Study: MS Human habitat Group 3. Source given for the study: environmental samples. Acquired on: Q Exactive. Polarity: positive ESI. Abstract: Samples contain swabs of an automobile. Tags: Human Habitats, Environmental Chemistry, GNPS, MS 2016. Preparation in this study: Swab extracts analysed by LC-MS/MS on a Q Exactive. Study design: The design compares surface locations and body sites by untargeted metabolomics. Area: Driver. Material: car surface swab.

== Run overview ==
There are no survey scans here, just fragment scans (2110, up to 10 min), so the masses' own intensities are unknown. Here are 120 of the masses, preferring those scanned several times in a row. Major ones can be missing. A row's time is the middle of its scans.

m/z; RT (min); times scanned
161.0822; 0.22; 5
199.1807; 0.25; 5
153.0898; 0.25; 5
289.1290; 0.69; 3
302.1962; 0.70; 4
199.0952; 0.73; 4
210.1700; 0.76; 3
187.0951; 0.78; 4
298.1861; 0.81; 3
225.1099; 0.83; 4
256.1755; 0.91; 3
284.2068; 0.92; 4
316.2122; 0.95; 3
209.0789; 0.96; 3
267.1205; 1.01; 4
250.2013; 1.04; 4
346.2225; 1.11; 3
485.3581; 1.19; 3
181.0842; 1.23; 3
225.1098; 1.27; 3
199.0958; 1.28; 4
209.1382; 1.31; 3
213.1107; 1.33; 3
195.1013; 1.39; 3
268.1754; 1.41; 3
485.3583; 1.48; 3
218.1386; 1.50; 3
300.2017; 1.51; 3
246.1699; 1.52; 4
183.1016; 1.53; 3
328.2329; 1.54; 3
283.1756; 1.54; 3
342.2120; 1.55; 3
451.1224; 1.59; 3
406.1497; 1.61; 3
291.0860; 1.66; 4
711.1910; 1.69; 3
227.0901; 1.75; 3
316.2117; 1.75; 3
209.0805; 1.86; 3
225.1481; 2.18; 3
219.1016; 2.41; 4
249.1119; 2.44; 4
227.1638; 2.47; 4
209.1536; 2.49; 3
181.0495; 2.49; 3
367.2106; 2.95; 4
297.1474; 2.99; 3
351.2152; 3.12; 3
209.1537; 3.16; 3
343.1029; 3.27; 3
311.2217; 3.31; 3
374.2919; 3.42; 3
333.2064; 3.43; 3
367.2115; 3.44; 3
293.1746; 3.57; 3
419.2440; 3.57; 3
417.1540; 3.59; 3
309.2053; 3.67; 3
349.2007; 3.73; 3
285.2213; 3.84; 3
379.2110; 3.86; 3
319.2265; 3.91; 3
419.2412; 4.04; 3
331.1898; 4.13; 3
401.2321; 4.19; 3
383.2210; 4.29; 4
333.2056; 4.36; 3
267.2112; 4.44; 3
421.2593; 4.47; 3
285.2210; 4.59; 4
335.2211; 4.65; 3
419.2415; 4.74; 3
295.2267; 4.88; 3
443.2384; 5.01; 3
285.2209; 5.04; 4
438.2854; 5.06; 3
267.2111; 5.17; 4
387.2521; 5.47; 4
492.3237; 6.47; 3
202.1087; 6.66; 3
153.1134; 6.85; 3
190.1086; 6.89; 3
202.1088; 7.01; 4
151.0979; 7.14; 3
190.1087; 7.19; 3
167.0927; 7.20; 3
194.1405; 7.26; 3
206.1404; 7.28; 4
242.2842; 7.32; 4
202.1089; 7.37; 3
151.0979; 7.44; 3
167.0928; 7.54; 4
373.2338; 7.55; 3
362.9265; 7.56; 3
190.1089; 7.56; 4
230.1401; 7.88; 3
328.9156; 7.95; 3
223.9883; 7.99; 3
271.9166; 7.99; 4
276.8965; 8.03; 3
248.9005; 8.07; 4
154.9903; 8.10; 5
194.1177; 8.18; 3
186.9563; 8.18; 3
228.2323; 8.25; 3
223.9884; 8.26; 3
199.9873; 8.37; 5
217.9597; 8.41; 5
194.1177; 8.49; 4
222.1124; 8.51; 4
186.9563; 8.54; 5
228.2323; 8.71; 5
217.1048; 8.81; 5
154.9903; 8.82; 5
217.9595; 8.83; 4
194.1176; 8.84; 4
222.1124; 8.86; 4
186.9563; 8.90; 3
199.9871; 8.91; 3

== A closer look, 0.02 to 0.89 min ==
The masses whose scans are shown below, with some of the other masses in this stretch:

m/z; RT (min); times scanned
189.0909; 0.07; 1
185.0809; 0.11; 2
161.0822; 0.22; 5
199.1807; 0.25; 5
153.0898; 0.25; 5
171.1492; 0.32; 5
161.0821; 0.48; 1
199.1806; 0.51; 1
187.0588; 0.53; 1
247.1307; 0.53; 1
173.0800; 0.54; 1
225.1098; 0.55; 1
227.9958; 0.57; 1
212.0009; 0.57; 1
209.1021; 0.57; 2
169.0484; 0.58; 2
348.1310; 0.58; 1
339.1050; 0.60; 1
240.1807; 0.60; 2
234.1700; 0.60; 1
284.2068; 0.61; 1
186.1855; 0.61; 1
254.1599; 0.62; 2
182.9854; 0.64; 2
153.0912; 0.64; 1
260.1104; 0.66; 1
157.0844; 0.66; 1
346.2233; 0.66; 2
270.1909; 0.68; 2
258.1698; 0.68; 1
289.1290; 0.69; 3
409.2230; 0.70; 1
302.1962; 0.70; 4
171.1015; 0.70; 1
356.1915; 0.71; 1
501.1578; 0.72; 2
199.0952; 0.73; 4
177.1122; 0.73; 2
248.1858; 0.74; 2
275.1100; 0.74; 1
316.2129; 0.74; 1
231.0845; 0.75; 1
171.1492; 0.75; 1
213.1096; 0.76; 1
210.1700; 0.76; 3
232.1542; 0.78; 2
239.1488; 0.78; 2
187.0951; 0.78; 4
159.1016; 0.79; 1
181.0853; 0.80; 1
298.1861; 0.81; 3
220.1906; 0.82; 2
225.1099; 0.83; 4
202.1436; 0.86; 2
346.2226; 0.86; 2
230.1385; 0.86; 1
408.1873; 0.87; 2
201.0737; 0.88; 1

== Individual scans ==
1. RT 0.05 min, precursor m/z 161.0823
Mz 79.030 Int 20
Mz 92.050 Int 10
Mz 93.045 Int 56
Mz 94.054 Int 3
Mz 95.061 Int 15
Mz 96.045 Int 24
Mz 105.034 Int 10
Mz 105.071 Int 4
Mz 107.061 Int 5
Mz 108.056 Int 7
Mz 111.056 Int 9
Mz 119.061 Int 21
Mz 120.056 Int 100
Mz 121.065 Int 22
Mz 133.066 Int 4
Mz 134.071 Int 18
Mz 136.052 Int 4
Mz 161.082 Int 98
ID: Composition C8H9N4+; not identified further. Estimated probability 0.97.
Peak formulas, by exact mass: 79.030 C4H3N2+ (loss of C4H6N2); 92.050 C6H6N+ (loss of C2H3N3); 93.045 C5H5N2+ (loss of C3H4N2); 95.061 C5H7N2+ (loss of C3H2N2); 107.061 C6H7N2+ (loss of C2H2N2); 108.056 C5H6N3+ (loss of C3H3N); 119.061 C7H7N2+ (loss of CH2N2); 120.056 C6H6N3+ (loss of C2H3N); 134.071 C7H8N3+ (loss of HCN); 161.082 C8H9N4+ (precursor)

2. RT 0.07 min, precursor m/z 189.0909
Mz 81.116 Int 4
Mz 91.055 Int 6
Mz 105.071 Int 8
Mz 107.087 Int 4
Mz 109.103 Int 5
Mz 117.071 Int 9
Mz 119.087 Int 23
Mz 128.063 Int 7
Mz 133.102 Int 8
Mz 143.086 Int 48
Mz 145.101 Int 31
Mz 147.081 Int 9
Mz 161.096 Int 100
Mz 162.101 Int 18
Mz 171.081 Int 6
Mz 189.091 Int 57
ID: Best ion formula, uncertain: C12H13O2+. The call may need more than this one scan. Estimated probability 0.84.
Peak formulas, by exact mass: 91.055 C7H7+ (loss of C5H6O2); 117.071 C9H9+ (loss of C3H4O2); 143.086 C11H11+ (loss of CH2O2); 145.101 C11H13+ (loss of CO2); 147.081 C10H11O+ (loss of C2H2O); 161.096 C11H13O+ (loss of CO); 171.081 C12H11O+ (loss of H2O); 189.091 C12H13O2+ (precursor)

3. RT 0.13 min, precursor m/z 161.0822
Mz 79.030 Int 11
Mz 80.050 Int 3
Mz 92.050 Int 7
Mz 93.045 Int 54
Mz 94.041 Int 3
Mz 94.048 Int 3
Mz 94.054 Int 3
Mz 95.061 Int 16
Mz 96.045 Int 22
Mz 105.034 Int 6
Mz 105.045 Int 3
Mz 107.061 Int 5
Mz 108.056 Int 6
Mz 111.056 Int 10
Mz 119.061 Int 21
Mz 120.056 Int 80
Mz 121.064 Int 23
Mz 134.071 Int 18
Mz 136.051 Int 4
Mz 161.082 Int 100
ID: Composition C8H9N4+; not identified further. Estimated probability 0.97.
Peak formulas, by exact mass: 79.030 C4H3N2+ (loss of C4H6N2); 80.050 C5H6N+ (loss of C3H3N3); 92.050 C6H6N+ (loss of C2H3N3); 93.045 C5H5N2+ (loss of C3H4N2); 95.061 C5H7N2+ (loss of C3H2N2); 107.061 C6H7N2+ (loss of C2H2N2); 108.056 C5H6N3+ (loss of C3H3N); 119.061 C7H7N2+ (loss of CH2N2); 120.056 C6H6N3+ (loss of C2H3N); 121.064 C6H7N3+•; 134.071 C7H8N3+ (loss of HCN); 161.082 C8H9N4+ (precursor)

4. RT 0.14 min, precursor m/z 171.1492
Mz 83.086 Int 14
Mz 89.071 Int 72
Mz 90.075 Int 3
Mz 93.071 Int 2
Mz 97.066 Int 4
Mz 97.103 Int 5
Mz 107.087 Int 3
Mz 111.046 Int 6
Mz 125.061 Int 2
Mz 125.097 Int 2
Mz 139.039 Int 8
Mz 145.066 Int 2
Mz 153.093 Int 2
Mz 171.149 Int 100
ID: Likely formula C9H18N2O ([M+H]+, ion C9H19N2O+). Estimated probability 0.91.
Peak formulas, by exact mass: 83.086 C6H11+ (loss of C3H8N2O); 89.071 C3H9N2O+ (loss of C6H10); 97.066 C6H9O+ (loss of C3H10N2); 107.087 C8H11+; 171.149 C9H19N2O+ (precursor)
Possible structures for C9H18N2O [M+H]+ (probability): 3-Cyclohexyl-1,1-dimethylurea, CN(C)C(=O)NC1CCCCC1 25%; 1-Cyclohexyl-3-ethylurea, CCNC(=O)NC1CCCCC1 5%; other 70%

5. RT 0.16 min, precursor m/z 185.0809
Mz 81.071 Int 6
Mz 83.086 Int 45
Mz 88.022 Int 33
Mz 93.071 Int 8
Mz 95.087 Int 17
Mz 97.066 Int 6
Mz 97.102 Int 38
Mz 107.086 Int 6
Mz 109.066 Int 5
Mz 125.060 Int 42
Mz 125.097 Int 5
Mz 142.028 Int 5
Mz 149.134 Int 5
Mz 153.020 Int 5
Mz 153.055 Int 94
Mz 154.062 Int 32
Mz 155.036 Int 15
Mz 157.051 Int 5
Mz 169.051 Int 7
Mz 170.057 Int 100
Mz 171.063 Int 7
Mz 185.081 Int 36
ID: Likely formula C9H12O4 ([M+H]+, ion C9H13O4+). Estimated probability 0.98. Class: Phenols.
Peak formulas, by exact mass: 83.086 C6H11+; 97.102 C7H13+ (loss of C2O4); 107.086 C8H11+ (loss of CH2O4); 125.060 C7H9O2+ (loss of C2H4O2); 153.055 C8H9O3+ (loss of CH4O); 154.062 C8H10O3+•; 170.057 C8H10O4+•; 185.081 C9H13O4+ (precursor)

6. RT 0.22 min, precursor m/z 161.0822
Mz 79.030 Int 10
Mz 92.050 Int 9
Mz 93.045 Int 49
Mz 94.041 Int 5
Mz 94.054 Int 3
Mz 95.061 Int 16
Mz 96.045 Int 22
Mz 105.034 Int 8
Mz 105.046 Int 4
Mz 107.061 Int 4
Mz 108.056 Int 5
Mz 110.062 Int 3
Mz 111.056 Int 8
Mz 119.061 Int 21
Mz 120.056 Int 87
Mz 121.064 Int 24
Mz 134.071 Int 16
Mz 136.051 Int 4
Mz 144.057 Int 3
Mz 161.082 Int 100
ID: Composition C8H9N4+; not identified further. Estimated probability 0.97.
Peak formulas, by exact mass: 79.030 C4H3N2+ (loss of C4H6N2); 92.050 C6H6N+ (loss of C2H3N3); 93.045 C5H5N2+ (loss of C3H4N2); 94.041 C4H4N3+ (loss of C4H5N); 95.061 C5H7N2+ (loss of C3H2N2); 107.061 C6H7N2+ (loss of C2H2N2); 108.056 C5H6N3+ (loss of C3H3N); 119.061 C7H7N2+ (loss of CH2N2); 120.056 C6H6N3+ (loss of C2H3N); 121.064 C6H7N3+•; 134.071 C7H8N3+ (loss of HCN); 161.082 C8H9N4+ (precursor)

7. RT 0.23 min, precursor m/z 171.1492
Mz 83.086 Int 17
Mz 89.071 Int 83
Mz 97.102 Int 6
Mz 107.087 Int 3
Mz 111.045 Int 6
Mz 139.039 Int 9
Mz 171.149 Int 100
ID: Likely formula C9H18N2O ([M+H]+, ion C9H19N2O+). Estimated probability 0.91.
Peak formulas, by exact mass: 83.086 C6H11+ (loss of C3H8N2O); 89.071 C3H9N2O+ (loss of C6H10); 171.149 C9H19N2O+ (precursor)
Possible structures for C9H18N2O [M+H]+ (probability): 3-Cyclohexyl-1,1-dimethylurea, CN(C)C(=O)NC1CCCCC1 25%; 1-Cyclohexyl-3-ethylurea, CCNC(=O)NC1CCCCC1 5%; other 70%

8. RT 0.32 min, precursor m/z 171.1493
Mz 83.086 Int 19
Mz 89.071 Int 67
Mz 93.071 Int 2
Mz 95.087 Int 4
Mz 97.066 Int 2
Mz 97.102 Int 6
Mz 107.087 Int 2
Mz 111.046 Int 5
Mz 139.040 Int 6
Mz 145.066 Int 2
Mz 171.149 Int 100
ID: Likely formula C9H18N2O ([M+H]+, ion C9H19N2O+). Estimated probability 0.91.
Peak formulas, by exact mass: 83.086 C6H11+ (loss of C3H8N2O); 89.071 C3H9N2O+ (loss of C6H10); 95.087 C7H11+ (loss of C2H8N2O); 171.149 C9H19N2O+ (precursor)
Possible structures for C9H18N2O [M+H]+ (probability): 3-Cyclohexyl-1,1-dimethylurea, CN(C)C(=O)NC1CCCCC1 25%; 1-Cyclohexyl-3-ethylurea, CCNC(=O)NC1CCCCC1 5%; other 70%

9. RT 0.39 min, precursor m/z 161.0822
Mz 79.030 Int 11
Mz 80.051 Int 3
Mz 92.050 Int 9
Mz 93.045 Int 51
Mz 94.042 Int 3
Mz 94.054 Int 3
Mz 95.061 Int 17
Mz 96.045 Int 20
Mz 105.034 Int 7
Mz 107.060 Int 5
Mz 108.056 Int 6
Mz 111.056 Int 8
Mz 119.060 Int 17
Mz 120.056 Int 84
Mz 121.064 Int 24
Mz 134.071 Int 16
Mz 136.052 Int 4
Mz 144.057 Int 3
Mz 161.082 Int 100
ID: Composition C8H9N4+; not identified further. Estimated probability 0.97.
Peak formulas, by exact mass: 79.030 C4H3N2+ (loss of C4H6N2); 92.050 C6H6N+ (loss of C2H3N3); 93.045 C5H5N2+ (loss of C3H4N2); 95.061 C5H7N2+ (loss of C3H2N2); 107.060 C6H7N2+ (loss of C2H2N2); 108.056 C5H6N3+ (loss of C3H3N); 119.060 C7H7N2+ (loss of CH2N2); 120.056 C6H6N3+ (loss of C2H3N); 121.064 C6H7N3+•; 134.071 C7H8N3+ (loss of HCN); 161.082 C8H9N4+ (precursor)

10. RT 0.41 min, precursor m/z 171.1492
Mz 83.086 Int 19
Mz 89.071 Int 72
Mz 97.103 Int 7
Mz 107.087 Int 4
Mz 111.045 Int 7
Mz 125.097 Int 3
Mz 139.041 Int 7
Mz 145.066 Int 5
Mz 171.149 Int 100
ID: Likely formula C9H18N2O ([M+H]+, ion C9H19N2O+). Estimated probability 0.91.
Peak formulas, by exact mass: 83.086 C6H11+ (loss of C3H8N2O); 89.071 C3H9N2O+ (loss of C6H10); 171.149 C9H19N2O+ (precursor)
Possible structures for C9H18N2O [M+H]+ (probability): 3-Cyclohexyl-1,1-dimethylurea, CN(C)C(=O)NC1CCCCC1 25%; 1-Cyclohexyl-3-ethylurea, CCNC(=O)NC1CCCCC1 5%; other 70%

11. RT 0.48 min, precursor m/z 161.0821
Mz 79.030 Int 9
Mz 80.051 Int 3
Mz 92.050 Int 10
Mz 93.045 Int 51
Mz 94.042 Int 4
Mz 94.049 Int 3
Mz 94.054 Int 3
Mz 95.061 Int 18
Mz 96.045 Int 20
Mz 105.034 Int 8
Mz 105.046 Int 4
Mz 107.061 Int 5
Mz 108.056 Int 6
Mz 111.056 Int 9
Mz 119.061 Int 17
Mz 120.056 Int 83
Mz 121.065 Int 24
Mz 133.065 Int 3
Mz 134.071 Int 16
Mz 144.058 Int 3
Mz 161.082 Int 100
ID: Composition C8H9N4+; not identified further. Estimated probability 0.97.
Peak formulas, by exact mass: 79.030 C4H3N2+ (loss of C4H6N2); 92.050 C6H6N+ (loss of C2H3N3); 93.045 C5H5N2+ (loss of C3H4N2); 95.061 C5H7N2+ (loss of C3H2N2); 107.061 C6H7N2+ (loss of C2H2N2); 108.056 C5H6N3+ (loss of C3H3N); 119.061 C7H7N2+ (loss of CH2N2); 120.056 C6H6N3+ (loss of C2H3N); 134.071 C7H8N3+ (loss of HCN); 161.082 C8H9N4+ (precursor)

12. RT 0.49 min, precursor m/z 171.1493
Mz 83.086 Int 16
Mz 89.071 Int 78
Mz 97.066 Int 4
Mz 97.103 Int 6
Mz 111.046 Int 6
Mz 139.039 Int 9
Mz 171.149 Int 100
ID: Likely formula C9H18N2O ([M+H]+, ion C9H19N2O+). Estimated probability 0.91.
Peak formulas, by exact mass: 83.086 C6H11+ (loss of C3H8N2O); 89.071 C3H9N2O+ (loss of C6H10); 171.149 C9H19N2O+ (precursor)
Possible structures for C9H18N2O [M+H]+ (probability): 3-Cyclohexyl-1,1-dimethylurea, CN(C)C(=O)NC1CCCCC1 25%; 1-Cyclohexyl-3-ethylurea, CCNC(=O)NC1CCCCC1 5%; other 70%

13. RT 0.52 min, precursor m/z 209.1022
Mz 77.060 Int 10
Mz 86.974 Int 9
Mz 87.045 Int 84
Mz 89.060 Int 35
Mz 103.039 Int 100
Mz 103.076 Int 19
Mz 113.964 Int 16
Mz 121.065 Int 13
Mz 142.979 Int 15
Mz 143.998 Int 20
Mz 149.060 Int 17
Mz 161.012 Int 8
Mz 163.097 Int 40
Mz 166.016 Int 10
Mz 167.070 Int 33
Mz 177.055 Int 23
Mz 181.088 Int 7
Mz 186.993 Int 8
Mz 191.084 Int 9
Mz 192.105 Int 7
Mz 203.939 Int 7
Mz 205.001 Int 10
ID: Composition C8H17O6+; not identified further. Estimated probability 0.92.
Peak formulas, by exact mass: 77.060 C3H9O2+; 87.045 C4H7O2+; 89.060 C4H9O2+; 103.039 C4H7O3+; 103.076 C5H11O2+; 163.097 C7H15O4+ (loss of CH2O2)

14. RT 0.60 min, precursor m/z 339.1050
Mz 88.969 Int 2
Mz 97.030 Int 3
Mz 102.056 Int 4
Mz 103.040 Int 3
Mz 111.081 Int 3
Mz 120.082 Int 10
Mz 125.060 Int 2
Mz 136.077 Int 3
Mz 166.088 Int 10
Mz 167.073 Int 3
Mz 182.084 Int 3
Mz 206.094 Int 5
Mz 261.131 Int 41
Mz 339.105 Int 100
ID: By mass alone: 125.060 C7H9O2+, 111.081 C7H11O+. No confident formula. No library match.

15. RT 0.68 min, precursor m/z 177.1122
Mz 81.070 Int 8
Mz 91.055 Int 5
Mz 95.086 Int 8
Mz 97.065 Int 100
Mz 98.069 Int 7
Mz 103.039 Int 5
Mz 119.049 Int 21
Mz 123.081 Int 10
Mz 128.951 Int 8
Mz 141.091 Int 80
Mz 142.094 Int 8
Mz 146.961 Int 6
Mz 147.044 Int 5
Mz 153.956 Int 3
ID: Likely formula C8H16O4 ([M+H]+, ion C8H17O4+). Estimated probability 0.97.
Peak formulas, by exact mass: 81.070 C6H9+; 91.055 C7H7+; 95.086 C7H11+; 97.065 C6H9O+; 103.039 C4H7O3+ (loss of C4H10O); 123.081 C8H11O+ (loss of 3 H2O); 141.091 C8H13O2+ (loss of 2 H2O)
Possible structures for C8H16O4 [M+H]+ (probability): CC(O)C1(O)CCC(O)OC1C (in silico) 18%; 2,3-Dihydropyrenophorolic acid, CC(O)CCC(O)CCC(=O)O 4%; other 78%

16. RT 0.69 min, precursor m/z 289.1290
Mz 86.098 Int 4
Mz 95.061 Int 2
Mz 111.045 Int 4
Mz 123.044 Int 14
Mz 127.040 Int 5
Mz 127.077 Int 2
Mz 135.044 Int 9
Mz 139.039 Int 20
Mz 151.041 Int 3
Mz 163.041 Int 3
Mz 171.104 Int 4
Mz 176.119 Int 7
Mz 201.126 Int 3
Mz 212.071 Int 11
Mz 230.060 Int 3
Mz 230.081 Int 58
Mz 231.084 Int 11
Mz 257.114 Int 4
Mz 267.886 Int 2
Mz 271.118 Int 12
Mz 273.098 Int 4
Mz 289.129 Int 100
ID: Likely formula C14H16N4O3 ([M+H]+, ion C14H17N4O3+). Estimated probability 0.76.
Peak formulas, by exact mass: 123.044 C7H7O2+; 135.044 C8H7O2+; 139.039 C7H7O3+; 176.119 C10H14N3+; 212.071 C13H10NO2+ (loss of CH7N3O); 230.081 C13H12NO3+ (loss of CH5N3); 271.118 C14H15N4O2+ (loss of H2O); 273.098 C13H13N4O3+ (loss of CH4); 289.129 C14H17N4O3+ (precursor)

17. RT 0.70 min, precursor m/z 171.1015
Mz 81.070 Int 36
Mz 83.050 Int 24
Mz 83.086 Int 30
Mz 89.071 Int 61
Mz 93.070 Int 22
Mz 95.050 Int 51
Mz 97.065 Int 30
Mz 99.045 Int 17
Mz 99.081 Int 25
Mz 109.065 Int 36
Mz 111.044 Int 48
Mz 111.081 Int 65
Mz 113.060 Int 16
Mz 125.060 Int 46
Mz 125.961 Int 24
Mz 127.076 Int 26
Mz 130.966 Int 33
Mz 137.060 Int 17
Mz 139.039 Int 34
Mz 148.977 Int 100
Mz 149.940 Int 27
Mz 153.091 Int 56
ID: Likely formula C9H14O3 ([M+H]+, ion C9H15O3+). Estimated probability 0.97.
Peak formulas, by exact mass: 81.070 C6H9+ (loss of C3H6O3); 83.050 C5H7O+ (loss of C4H8O2); 83.086 C6H11+ (loss of C3H4O3); 93.070 C7H9+ (loss of C2H6O3); 95.050 C6H7O+ (loss of C3H8O2); 97.065 C6H9O+ (loss of C3H6O2); 99.045 C5H7O2+ (loss of C4H8O); 99.081 C6H11O+ (loss of C3H4O2); 109.065 C7H9O+ (loss of C2H6O2); 111.044 C6H7O2+ (loss of C3H8O); 111.081 C7H11O+ (loss of C2H4O2); 113.060 C6H9O2+ (loss of C3H6O); 125.060 C7H9O2+ (loss of C2H6O); 127.076 C7H11O2+ (loss of C2H4O); 137.060 C8H9O2+; 153.091 C9H13O2+ (loss of H2O)

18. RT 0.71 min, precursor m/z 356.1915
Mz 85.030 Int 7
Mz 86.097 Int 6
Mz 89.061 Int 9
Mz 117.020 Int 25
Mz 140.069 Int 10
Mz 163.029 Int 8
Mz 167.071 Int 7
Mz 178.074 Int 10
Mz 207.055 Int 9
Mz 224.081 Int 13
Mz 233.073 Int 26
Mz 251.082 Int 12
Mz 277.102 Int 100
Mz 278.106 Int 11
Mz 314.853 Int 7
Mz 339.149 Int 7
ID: Best ion formula, uncertain: C14H30NO9+. A better scan would help confirm this. Much of the strong signal is not assigned to this ion.

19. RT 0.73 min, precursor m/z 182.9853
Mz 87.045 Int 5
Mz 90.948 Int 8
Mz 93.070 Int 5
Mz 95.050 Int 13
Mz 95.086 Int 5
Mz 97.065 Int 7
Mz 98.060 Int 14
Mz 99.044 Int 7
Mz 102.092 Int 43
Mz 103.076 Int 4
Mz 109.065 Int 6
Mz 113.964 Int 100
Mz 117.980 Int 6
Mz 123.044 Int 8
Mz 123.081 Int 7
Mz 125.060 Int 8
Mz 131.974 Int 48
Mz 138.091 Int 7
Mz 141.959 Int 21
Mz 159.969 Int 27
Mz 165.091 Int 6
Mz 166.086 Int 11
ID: Reads as iron adduct ion (FeC5H7N2O2+). Estimated probability 0.70.

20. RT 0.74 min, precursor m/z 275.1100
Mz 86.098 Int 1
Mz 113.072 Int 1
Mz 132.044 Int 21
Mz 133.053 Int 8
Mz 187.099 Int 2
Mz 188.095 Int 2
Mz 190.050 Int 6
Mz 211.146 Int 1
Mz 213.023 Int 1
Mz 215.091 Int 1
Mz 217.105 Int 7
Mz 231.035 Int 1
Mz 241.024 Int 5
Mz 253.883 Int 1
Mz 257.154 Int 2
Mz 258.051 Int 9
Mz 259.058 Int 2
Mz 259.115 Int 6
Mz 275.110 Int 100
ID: Best ion formula, uncertain: C10H20NaO7+. A better scan would help confirm this.

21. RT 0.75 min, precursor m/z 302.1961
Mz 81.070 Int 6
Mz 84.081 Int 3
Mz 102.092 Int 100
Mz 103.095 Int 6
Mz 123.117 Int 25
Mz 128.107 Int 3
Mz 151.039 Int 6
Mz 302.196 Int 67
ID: Tentatively CC1(C)CC(OC(=O)CCC(=O)O)CC(C)(C)N1CCO (C15H27NO5, [M+H]+). Estimated probability 0.66.
Peak formulas, by exact mass: 81.070 C6H9+; 102.092 C5H12NO+; 123.117 C9H15+; 151.039 C8H7O3+; 302.196 C15H28NO5+ (precursor)
Possible structures for C15H27NO5 [M+H]+ (probability): CC1(C)CC(OC(=O)CCC(=O)O)CC(C)(C)N1CCO 66%; CC1(C)CC(O)CC(C)(C)N1CCOC(=O)CCC(=O)O 5%; CCON1C(C)(C)CC(OC(=O)CCC(=O)O)CC1(C)C 4%; CC(O)N1C(C)(C)CC(OC(=O)CCC(=O)O)CC1(C)C 3%; other 22%

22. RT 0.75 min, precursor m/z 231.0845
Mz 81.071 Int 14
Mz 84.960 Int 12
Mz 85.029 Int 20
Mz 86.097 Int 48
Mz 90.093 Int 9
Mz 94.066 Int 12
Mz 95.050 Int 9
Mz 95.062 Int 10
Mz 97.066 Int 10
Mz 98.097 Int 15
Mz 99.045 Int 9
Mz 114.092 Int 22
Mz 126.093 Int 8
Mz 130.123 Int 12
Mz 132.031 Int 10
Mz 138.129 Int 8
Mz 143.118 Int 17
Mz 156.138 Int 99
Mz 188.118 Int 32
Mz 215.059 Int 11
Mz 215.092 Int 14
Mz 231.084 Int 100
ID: By mass alone: 94.066 C6H8N+, 81.071 C6H9+. No confident formula. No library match.

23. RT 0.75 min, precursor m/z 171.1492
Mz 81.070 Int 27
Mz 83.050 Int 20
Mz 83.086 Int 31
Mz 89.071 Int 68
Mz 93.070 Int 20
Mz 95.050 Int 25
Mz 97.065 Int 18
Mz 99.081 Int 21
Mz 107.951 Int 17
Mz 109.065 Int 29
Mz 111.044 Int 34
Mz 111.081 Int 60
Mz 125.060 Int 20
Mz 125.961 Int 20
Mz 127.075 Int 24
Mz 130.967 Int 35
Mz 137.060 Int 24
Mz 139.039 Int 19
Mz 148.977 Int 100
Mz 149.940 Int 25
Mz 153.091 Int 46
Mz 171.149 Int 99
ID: Best ion formula, uncertain: C9H19N2O+. Much of the strong signal is not assigned to this ion.

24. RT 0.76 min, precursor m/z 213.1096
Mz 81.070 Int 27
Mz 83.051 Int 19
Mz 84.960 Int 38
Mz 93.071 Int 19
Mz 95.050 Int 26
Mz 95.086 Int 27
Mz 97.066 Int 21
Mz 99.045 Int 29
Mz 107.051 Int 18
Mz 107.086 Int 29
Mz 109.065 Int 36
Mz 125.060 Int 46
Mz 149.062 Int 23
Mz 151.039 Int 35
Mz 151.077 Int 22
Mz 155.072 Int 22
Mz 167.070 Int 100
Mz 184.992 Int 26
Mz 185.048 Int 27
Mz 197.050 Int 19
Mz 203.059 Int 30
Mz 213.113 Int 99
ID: No confident formula. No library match.

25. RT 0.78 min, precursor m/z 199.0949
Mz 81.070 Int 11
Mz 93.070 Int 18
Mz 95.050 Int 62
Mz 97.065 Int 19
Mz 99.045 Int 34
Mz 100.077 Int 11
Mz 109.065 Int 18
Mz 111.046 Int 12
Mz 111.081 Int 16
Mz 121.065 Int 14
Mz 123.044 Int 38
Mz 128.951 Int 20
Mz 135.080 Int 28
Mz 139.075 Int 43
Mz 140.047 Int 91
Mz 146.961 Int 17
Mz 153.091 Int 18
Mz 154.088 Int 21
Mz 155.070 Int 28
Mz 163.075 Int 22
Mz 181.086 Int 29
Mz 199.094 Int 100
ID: Precursor loses H2O to 181.086, 2 H2O to 163.075. By mass alone: 155.070 C8H11O3+, 135.080 C9H11O+, 123.044 C7H7O2+, 121.065 C8H9O+, 111.081 C7H11O+, 109.065 C7H9O+. No confident formula. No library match.

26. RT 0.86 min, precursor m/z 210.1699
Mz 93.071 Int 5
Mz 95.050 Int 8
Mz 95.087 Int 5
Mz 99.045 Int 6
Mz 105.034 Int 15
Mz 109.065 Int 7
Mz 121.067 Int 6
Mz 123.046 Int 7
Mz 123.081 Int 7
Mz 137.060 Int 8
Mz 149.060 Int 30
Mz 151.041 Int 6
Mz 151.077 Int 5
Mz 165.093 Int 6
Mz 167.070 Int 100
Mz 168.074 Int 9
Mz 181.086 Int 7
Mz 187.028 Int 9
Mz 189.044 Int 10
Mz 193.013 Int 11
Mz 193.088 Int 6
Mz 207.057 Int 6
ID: No confident formula. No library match.

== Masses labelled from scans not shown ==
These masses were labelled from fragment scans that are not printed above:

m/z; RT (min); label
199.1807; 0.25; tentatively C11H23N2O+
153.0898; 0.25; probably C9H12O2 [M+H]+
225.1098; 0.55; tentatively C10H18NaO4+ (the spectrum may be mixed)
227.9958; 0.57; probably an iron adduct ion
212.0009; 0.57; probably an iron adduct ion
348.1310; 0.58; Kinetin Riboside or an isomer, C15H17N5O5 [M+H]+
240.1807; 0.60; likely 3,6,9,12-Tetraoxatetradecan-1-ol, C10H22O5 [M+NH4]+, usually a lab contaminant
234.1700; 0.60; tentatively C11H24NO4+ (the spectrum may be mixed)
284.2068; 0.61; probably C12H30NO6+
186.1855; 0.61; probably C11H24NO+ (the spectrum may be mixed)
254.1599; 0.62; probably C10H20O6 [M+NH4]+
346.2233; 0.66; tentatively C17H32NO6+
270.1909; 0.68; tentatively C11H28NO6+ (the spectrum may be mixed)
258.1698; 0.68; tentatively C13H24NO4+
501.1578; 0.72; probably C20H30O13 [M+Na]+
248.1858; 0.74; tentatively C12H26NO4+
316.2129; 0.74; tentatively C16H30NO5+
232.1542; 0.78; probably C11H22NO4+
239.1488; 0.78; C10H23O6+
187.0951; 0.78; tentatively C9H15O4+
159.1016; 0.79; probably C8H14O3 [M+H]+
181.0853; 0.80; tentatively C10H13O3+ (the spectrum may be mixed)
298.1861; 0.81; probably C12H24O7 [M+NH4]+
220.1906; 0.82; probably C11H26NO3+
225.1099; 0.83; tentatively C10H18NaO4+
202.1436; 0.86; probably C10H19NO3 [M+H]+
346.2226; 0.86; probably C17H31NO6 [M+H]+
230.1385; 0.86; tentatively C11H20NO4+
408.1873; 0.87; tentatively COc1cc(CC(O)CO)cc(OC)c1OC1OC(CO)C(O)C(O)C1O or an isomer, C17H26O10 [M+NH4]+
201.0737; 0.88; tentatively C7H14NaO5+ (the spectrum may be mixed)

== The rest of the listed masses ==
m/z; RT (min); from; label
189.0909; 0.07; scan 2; tentatively C12H13O2+
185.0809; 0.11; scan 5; probably C9H12O4 [M+H]+
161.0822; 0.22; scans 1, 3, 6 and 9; C8H9N4+
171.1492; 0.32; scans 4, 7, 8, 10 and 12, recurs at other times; probably C9H18N2O [M+H]+ (perhaps background, or a peak's tail)
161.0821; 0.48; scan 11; C8H9N4+
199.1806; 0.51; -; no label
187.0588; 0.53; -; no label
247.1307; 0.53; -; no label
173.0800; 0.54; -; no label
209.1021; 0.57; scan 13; C8H17O6+
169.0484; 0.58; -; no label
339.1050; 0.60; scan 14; no label
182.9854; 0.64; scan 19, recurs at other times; probably an iron adduct ion (perhaps background, or a peak's tail)
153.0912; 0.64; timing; probably [M+H-H2O]+ of the molecule that gives 171.1015 (C9H14O3)
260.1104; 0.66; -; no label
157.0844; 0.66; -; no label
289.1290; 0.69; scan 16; probably C14H16N4O3 [M+H]+
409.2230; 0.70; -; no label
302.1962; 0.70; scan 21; tentatively CC1(C)CC(OC(=O)CCC(=O)O)CC(C)(C)N1CCO, C15H27NO5 [M+H]+, usually a lab contaminant
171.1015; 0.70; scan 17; probably C9H14O3 [M+H]+
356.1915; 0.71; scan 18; tentatively C14H30NO9+ (the spectrum may be mixed)
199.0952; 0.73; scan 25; no label
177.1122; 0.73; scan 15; probably C8H16O4 [M+H]+
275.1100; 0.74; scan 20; tentatively C10H20NaO7+
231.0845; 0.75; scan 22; no label
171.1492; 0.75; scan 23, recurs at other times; tentatively C9H19N2O+ (the spectrum may be mixed) (perhaps background, or a peak's tail)
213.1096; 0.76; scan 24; no label
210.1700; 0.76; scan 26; no label

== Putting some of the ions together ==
- At 0.70 min, 2 masses probably come from one molecule, C9H14O3: 171.1015 [M+H]+ and 153.0912 [M+H-H2O]+.